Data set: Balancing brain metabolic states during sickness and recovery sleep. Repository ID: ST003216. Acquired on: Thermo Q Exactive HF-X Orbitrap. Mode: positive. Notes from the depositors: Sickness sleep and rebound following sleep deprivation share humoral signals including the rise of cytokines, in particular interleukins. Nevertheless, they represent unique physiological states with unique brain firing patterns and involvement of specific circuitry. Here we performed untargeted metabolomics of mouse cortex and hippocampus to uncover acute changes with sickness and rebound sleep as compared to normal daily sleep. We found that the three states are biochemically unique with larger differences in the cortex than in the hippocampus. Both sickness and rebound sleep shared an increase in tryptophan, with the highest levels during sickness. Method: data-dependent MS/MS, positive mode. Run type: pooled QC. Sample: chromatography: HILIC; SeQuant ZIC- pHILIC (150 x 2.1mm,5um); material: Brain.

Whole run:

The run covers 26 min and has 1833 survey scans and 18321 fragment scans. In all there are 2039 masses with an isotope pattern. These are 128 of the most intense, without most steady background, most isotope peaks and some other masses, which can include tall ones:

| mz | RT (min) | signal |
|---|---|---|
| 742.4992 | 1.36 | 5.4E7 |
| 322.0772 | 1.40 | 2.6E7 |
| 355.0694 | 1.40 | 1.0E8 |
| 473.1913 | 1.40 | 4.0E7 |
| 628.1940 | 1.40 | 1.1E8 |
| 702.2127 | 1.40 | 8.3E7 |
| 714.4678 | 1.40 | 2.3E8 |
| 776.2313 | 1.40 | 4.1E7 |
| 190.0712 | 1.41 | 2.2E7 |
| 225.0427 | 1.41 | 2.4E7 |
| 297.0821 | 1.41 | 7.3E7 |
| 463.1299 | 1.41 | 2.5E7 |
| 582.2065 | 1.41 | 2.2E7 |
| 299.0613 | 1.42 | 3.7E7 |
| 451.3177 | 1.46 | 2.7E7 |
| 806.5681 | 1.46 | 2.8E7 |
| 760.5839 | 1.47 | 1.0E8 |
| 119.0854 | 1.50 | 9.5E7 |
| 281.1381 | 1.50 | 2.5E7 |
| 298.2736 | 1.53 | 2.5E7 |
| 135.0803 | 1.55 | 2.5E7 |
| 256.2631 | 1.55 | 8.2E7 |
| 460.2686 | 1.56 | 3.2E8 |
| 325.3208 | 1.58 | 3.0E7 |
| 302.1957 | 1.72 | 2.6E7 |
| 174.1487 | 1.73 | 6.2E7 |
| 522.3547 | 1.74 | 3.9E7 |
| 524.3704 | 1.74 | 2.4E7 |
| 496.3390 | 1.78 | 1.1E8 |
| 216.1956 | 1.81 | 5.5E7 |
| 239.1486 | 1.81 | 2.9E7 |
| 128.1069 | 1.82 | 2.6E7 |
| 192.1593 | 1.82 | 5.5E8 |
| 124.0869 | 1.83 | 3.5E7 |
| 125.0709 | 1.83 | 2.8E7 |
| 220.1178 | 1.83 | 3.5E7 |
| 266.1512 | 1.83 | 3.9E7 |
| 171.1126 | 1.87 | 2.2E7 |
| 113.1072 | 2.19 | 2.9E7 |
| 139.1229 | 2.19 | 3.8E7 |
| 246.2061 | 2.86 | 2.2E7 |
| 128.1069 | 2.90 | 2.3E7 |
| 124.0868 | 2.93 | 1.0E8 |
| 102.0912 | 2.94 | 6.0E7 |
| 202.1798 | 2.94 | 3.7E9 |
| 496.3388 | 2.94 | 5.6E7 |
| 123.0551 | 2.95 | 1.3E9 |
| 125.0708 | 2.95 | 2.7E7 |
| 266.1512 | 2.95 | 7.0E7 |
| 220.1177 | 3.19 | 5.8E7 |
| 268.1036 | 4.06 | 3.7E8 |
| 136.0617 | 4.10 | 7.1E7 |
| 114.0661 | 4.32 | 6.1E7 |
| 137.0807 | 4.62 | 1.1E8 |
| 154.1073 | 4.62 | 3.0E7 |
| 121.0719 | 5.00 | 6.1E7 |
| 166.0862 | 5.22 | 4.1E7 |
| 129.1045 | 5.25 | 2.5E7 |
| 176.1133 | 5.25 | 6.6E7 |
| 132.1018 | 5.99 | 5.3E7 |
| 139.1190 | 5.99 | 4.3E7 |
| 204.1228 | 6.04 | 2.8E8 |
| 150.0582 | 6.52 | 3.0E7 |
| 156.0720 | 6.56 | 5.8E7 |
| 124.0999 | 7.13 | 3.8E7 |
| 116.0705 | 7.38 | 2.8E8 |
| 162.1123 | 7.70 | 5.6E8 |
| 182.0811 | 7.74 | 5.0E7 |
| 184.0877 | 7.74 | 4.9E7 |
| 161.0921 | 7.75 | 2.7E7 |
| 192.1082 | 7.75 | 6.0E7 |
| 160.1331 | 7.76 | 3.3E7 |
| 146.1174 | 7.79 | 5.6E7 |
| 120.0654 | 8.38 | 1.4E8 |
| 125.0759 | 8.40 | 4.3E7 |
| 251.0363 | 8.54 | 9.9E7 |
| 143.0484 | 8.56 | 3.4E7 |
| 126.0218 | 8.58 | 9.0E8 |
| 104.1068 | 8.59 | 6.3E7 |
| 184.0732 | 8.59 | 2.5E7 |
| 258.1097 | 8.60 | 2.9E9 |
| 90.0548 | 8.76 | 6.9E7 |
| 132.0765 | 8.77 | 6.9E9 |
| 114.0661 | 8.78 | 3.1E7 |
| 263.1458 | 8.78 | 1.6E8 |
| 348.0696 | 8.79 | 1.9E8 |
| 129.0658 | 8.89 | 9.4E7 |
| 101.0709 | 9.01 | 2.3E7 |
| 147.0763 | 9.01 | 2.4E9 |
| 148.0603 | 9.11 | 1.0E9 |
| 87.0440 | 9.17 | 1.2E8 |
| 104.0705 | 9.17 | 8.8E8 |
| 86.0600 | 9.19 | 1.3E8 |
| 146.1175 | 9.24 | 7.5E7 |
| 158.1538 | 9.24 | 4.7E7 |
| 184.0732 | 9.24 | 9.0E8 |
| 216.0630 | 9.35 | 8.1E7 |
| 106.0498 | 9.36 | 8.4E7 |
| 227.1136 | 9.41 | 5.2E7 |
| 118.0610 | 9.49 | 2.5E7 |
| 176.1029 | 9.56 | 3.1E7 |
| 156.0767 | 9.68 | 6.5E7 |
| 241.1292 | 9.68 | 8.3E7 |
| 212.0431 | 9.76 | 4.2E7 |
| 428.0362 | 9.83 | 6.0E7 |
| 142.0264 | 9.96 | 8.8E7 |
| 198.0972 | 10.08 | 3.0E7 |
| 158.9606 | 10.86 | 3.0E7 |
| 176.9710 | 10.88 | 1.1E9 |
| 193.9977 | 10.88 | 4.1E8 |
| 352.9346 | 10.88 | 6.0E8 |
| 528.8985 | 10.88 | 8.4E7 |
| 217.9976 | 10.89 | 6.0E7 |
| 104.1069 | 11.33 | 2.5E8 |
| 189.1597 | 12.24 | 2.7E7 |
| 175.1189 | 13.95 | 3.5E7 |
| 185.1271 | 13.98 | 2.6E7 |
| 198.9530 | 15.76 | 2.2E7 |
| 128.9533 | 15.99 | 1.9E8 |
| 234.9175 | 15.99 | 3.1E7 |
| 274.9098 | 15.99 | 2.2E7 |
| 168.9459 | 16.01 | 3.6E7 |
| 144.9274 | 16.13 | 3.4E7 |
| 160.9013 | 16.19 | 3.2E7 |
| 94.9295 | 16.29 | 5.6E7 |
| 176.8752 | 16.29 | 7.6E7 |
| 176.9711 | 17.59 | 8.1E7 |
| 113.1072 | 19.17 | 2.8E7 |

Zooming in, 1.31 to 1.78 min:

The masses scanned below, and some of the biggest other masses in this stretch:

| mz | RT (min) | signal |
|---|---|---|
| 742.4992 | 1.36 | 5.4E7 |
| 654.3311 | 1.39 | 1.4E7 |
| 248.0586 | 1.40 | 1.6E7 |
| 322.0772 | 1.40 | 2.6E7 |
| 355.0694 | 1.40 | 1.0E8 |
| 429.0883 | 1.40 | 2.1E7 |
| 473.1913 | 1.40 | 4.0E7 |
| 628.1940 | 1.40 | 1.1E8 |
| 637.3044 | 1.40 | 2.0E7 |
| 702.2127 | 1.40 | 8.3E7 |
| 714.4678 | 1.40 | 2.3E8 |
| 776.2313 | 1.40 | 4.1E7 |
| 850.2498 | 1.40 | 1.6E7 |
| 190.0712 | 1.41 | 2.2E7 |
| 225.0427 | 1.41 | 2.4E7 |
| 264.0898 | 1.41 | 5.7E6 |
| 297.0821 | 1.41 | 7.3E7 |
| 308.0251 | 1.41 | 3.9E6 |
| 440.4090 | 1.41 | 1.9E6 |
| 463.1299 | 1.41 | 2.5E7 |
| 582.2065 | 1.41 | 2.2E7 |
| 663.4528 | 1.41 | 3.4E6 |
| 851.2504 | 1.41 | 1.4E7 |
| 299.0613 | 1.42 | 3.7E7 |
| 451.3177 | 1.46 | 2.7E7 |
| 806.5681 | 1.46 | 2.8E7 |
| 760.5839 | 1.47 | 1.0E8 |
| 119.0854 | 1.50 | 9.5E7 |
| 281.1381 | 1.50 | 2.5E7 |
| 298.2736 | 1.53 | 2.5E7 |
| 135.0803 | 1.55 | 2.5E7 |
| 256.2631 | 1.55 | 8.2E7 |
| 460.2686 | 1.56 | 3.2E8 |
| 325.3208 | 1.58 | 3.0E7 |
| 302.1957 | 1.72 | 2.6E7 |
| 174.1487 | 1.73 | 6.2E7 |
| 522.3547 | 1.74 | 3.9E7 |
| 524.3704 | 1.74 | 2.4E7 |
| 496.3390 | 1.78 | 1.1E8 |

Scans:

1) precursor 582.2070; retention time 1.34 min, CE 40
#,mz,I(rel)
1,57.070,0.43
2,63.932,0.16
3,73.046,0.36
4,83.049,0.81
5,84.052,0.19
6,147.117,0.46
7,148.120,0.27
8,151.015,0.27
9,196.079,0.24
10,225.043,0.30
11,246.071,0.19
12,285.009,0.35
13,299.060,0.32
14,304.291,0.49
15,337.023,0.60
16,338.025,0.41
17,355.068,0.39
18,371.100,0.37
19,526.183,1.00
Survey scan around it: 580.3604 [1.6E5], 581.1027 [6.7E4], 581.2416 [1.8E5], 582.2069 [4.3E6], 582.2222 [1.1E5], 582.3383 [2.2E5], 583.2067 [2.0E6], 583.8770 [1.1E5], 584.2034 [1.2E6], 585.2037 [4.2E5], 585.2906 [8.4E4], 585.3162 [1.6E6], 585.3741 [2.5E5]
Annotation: Low-mass fragments fit 147.117 C11H15+, 83.049 C5H7O+, 57.070 C4H9+. Formula: undetermined. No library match.

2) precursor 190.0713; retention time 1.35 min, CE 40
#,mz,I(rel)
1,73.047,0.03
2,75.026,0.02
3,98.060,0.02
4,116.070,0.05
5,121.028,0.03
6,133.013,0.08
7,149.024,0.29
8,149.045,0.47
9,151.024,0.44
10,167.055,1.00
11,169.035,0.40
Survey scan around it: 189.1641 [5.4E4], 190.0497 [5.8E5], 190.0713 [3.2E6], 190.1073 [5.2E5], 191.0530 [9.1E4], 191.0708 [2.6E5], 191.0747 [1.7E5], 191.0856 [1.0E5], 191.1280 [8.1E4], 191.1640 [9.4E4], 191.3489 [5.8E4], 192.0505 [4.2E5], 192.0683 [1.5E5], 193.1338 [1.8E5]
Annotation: Likely siloxane background ion. (p = 0.95)

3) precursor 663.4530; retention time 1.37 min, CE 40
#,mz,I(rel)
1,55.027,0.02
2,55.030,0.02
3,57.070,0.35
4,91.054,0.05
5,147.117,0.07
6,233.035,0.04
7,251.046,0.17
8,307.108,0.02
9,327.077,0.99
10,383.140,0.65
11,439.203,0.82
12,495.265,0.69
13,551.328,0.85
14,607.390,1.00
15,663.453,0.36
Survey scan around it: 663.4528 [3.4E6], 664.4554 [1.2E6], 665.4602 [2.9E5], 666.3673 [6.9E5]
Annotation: Formula only (level 4): C42H63O4P, [M+H]+.
Fragment ions:
- 663.453 = C42H64O4P+ precursor
- 607.390 = C38H56O4P+ (C4H8 lost)
- 551.328 = C34H48O4P+
- 495.265 = C30H40O4P+
- 439.203 = C26H32O4P+
- 383.140 = C22H24O4P+
- 327.077 = C18H16O4P+
- 251.046 = C12H12O4P+
- 147.117 = C11H15+
- 91.054 = C7H7+
- 57.070 = C4H9+

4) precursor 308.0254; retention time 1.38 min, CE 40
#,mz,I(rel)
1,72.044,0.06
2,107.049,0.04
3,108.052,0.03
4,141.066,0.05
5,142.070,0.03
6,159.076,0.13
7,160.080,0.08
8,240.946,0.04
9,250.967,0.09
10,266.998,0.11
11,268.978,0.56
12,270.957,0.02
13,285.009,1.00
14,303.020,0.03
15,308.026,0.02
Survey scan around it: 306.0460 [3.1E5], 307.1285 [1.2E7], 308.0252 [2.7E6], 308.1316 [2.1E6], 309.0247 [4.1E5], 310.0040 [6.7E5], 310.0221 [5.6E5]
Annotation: Likely siloxane background ion. (p = 0.95)

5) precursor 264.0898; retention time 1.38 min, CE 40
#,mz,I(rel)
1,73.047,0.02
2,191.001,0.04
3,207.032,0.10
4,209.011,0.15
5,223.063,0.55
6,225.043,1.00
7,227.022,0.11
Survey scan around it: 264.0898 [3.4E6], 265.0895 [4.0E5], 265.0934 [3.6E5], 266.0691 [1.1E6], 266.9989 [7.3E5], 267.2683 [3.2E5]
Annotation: Likely siloxane background ion. (p = 0.95)

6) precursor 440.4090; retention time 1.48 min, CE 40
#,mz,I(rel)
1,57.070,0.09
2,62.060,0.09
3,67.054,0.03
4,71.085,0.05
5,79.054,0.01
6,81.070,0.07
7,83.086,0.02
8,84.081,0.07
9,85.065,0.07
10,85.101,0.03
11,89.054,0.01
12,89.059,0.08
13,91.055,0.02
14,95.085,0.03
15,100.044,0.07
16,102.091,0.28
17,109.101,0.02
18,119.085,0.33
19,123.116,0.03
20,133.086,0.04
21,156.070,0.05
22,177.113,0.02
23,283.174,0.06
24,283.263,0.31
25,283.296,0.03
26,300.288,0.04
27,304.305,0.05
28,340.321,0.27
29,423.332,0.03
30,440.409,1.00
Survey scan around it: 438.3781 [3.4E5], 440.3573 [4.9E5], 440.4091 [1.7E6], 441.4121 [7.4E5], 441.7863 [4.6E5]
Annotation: Likely formula C27H53NO3 ([M+H]+, ion C27H54NO3+). (p = 0.82).
Fragment ions:
- 440.409 = C27H54NO3+ precursor
- 340.321 = C21H42NO2+
- 283.263 = C18H35O2+
- 123.116 = C9H15+
- 119.085 = C9H11+
- 109.101 = C8H13+
- 102.091 = C5H12NO+
- 95.085 = C7H11+
- 91.055 = C7H7+
- 85.101 = C6H13+
- 85.065 = C5H9O+
- 84.081 = C5H10N+
- 83.086 = C6H11+
- 81.070 = C6H9+
- 79.054 = C6H7+
- 71.085 = C5H11+
- 67.054 = C5H7+
- 62.060 = C2H8NO+
- 57.070 = C4H9+

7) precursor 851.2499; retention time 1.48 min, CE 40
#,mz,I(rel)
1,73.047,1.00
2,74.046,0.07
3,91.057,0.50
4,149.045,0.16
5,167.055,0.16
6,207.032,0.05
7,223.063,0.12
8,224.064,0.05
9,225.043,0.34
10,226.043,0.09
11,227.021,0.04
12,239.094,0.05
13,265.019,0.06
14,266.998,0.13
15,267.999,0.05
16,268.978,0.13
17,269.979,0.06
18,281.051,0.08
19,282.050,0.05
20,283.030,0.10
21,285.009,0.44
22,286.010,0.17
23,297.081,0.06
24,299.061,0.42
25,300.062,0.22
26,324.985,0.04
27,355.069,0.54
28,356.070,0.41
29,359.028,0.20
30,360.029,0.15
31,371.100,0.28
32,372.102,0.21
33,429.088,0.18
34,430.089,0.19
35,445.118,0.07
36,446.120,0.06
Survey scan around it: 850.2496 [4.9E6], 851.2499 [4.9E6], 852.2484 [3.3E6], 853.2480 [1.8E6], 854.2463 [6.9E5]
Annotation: Likely siloxane background ion. (p = 0.95)

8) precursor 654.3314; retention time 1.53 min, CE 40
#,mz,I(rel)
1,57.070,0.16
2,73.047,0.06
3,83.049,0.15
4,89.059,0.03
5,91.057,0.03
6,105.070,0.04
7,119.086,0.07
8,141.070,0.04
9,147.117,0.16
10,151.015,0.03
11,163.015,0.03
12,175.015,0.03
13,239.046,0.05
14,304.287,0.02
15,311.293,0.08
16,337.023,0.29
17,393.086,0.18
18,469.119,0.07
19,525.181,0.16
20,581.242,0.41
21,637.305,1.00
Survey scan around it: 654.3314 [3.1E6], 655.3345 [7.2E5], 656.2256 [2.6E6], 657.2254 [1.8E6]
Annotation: [M+NH4]+ of C33H50O8P2; best candidate, uncertain: CC(C)(C)c1ccc(OP2(=O)OCC3(CO2)COP(=O)(Oc2ccc(C(C)(C)C)cc2C(C)(C)C)OC3)c(C(C)(C)C)c1. (p = 0.64).
Fragment ions:
- 637.305 = C33H51O8P2+ (NH3 lost)
- 581.242 = C29H43O8P2+ (C4H11N lost)
- 525.181 = C25H35O8P2+
- 393.086 = C15H23O8P2+
- 337.023 = C11H15O8P2+
- 311.293 = C20H39O2+
- 239.046 = C11H12O4P+
- 147.117 = C11H15+
- 141.070 = C11H9+
- 119.086 = C9H11+
- 105.070 = C8H9+
- 83.049 = C5H7O+
- 57.070 = C4H9+
Chance of each structure for C33H50O8P2 [M+NH4]+:
- CC(C)(C)c1ccc(OP2(=O)OCC3(CO2)COP(=O)(Oc2ccc(C(C)(C)C)cc2C(C)(C)C)OC3)c(C(C)(C)C)c1 0.64
- other 0.36

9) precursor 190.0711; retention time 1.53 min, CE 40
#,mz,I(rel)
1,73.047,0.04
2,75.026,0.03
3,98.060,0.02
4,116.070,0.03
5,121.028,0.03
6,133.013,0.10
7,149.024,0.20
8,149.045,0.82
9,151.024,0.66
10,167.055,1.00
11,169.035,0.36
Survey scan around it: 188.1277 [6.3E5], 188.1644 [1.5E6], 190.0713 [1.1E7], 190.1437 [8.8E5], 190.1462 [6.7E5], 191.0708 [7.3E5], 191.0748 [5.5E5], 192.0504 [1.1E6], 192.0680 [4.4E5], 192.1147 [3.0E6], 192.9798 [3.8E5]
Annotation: Likely siloxane background ion. (p = 0.95)

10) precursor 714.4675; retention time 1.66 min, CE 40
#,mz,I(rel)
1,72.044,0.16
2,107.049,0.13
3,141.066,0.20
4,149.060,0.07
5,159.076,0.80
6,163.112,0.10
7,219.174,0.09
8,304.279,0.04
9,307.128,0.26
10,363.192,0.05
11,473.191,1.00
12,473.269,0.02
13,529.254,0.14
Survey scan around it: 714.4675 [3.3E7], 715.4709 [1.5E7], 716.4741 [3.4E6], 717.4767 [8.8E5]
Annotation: Likely Antioxidant 697, CC(C)(C)c1cc(CCC(=O)OCCNC(=O)C(=O)NCCOC(=O)CCc2cc(C(C)(C)C)c(O)c(C(C)(C)C)c2)cc(C(C)(C)C)c1O (C40H60N2O8, [M+NH4]+). (p = 0.87). Class: Carboxylic acids and derivatives.
Fragment ions:
- 529.254 = C28H37N2O8+
- 473.191 = C24H29N2O8+
- 363.192 = C19H27N2O5+
- 307.128 = C15H19N2O5+
- 219.174 = C15H23O+ from *Cc1cc(C(C)(C)C)c(O)c(C(C)(C)C)c1
- 163.112 = C11H15O+
- 159.076 = C6H11N2O3+
- 149.060 = C9H9O2+
- 141.066 = C6H9N2O2+
- 107.049 = C7H7O+ hydroxybenzyl
- 72.044 = C3H6NO+
Chance of each structure for C40H60N2O8 [M+NH4]+:
- Antioxidant 697, CC(C)(C)c1cc(CCC(=O)OCCNC(=O)C(=O)NCCOC(=O)CCc2cc(C(C)(C)C)c(O)c(C(C)(C)C)c2)cc(C(C)(C)C)c1O 0.87
- other 0.13

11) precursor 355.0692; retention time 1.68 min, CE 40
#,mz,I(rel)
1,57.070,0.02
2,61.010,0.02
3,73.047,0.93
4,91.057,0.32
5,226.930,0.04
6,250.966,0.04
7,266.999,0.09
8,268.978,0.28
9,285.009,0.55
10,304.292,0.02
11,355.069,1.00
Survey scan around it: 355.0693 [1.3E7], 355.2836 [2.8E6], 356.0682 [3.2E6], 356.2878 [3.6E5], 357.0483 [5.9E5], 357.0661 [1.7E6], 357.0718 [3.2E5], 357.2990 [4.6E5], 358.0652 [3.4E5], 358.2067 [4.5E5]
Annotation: Likely siloxane background ion. (p = 0.95)

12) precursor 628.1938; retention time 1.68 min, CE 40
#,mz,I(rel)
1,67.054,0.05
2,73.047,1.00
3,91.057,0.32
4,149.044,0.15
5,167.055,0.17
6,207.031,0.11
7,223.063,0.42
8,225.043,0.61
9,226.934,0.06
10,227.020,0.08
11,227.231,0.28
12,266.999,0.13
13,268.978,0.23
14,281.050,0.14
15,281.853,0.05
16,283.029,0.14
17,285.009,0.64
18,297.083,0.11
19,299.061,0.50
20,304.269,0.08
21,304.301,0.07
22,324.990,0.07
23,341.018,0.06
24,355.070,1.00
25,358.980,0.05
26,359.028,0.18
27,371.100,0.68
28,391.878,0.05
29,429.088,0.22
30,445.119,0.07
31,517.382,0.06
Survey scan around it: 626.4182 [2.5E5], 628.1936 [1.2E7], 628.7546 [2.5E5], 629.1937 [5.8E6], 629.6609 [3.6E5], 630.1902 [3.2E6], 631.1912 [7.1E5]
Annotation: Low-mass fragments fit 149.044 C5H9O5+, 67.054 C5H7+. Formula: undetermined. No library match.

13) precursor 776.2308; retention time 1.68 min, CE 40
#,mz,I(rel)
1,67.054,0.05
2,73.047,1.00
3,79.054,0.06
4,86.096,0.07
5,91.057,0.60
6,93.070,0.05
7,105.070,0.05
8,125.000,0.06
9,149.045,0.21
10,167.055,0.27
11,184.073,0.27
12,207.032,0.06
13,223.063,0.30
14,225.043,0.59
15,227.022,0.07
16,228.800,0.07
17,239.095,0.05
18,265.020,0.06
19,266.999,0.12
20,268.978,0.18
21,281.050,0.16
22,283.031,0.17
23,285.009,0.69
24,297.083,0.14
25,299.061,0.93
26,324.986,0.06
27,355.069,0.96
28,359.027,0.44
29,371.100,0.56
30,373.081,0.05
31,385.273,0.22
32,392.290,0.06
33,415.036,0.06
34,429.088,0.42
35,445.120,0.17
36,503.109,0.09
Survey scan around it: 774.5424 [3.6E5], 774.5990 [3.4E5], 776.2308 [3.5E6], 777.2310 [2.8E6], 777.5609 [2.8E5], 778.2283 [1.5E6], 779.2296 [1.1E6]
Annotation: Low-mass fragments fit 149.045 C5H9O5+, 105.070 C8H9+, 93.070 C7H9+, 86.096 C5H12N+, 79.054 C6H7+, 67.054 C5H7+. Formula: undetermined. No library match.

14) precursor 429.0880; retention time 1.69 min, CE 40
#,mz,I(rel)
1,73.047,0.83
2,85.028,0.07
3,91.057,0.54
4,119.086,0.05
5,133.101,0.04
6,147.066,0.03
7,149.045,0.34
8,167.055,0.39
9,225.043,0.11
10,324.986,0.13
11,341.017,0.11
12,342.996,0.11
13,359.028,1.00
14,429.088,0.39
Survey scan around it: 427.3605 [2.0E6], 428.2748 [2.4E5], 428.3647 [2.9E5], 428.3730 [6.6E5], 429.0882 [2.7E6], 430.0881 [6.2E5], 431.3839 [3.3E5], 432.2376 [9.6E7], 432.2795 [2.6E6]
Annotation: Likely siloxane background ion. (p = 0.95)

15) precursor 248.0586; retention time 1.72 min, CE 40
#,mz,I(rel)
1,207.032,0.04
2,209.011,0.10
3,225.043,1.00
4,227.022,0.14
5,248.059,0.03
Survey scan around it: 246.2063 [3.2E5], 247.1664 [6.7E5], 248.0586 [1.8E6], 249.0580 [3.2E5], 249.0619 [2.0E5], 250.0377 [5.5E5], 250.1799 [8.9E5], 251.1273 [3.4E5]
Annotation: Likely siloxane background ion. (p = 0.95)

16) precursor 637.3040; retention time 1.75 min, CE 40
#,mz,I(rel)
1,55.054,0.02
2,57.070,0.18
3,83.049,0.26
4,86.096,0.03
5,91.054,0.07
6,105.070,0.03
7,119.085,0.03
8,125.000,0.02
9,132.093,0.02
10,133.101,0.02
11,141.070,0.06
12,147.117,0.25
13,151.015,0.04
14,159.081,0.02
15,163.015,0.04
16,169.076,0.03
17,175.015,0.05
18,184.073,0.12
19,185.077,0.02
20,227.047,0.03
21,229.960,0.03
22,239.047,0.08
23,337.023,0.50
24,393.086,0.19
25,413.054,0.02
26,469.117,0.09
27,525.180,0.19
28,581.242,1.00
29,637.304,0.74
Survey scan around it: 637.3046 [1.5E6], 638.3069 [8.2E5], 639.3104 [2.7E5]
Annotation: This mass peaks at the same time as that of scan 8, and together they fit one molecule, C33H50O8P2, as [M+NH4]+ there and [M+H]+ here. That would make the ion C33H51O8P2+.
Fragment ions:
- 637.304 = C33H51O8P2+ precursor
- 581.242 = C29H43O8P2+ (C4H8 lost)
- 525.180 = C25H35O8P2+
- 469.117 = C21H27O8P2+
- 393.086 = C15H23O8P2+
- 337.023 = C11H15O8P2+
- 239.047 = C11H12O4P+
- 175.015 = C6H8O4P+
- 163.015 = C5H8O4P+
- 151.015 = C4H8O4P+
- 147.117 = C11H15+
- 141.070 = C11H9+
- 91.054 = C7H7+
- 83.049 = C5H7O+
- 57.070 = C4H9+
Chance of each structure for C33H50O8P2 [M+H]+:
- CC(C)(C)c1ccc(OP2(=O)OCC3(CO2)COP(=O)(Oc2ccc(C(C)(C)C)cc2C(C)(C)C)OC3)c(C(C)(C)C)c1 0.49
- other 0.51

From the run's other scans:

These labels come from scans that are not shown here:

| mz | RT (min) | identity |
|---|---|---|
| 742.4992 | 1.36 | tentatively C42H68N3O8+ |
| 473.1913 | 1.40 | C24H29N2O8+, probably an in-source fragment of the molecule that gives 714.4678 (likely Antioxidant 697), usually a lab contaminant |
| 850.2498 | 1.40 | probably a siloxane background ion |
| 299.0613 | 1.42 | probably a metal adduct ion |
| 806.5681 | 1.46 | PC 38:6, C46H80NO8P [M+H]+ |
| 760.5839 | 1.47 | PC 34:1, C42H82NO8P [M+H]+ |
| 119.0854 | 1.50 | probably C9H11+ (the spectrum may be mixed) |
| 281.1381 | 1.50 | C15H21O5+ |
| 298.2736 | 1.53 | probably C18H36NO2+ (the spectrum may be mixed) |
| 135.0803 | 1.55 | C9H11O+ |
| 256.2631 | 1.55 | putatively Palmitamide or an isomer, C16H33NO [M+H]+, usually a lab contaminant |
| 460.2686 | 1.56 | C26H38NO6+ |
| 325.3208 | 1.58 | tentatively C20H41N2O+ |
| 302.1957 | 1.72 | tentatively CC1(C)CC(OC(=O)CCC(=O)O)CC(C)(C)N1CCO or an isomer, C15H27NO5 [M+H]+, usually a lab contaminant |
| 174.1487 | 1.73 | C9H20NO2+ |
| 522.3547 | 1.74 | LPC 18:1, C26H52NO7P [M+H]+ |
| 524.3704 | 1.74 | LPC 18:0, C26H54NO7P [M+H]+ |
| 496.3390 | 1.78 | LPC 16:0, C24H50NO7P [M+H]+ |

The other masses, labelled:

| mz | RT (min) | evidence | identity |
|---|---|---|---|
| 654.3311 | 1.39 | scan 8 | tentatively CC(C)(C)c1ccc(OP2(=O)OCC3(CO2)COP(=O)(Oc2ccc(C(C)(C)C)cc2C(C)(C)C)OC3)c(C(C)(C)C)c1, C33H50O8P2 [M+NH4]+, usually a lab contaminant |
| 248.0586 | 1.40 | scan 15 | probably a siloxane background ion |
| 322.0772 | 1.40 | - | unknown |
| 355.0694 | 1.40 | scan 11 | probably a siloxane background ion |
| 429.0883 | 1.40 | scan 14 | probably a siloxane background ion |
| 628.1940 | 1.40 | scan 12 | unknown |
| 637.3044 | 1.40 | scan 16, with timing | probably [M+H]+ of the molecule that gives 654.3311 (C33H50O8P2), usually a lab contaminant |
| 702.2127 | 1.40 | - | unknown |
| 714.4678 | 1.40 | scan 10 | likely Antioxidant 697, C40H60N2O8 [M+NH4]+, usually a lab contaminant |
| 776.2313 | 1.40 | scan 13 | unknown |
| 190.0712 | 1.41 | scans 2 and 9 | probably a siloxane background ion |
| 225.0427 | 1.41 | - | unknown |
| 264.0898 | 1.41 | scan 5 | probably a siloxane background ion |
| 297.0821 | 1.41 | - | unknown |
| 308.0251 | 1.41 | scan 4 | probably a siloxane background ion |
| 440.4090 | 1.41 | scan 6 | probably C27H53NO3 [M+H]+ |
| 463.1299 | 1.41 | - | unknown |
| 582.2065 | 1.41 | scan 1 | unknown |
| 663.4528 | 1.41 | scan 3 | probably C42H63O4P [M+H]+ |
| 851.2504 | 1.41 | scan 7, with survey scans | probably an isotope peak of 850.2498 |
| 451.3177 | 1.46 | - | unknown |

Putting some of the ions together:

- At 1.39 min, 2 masses probably come from one molecule, tentatively CC(C)(C)c1ccc(OP2(=O)OCC3(CO2)COP(=O)(Oc2ccc(C(C)(C)C)cc2C(C)(C)C)OC3)c(C(C)(C)C)c1 (C33H50O8P2), usually a lab contaminant: 654.3311 [M+NH4]+ and 637.3044 [M+H]+.
- At 1.40 min, 2 masses probably come from one molecule, likely Antioxidant 697 (C40H60N2O8), usually a lab contaminant: 714.4678 [M+NH4]+ and 473.1913 fragment.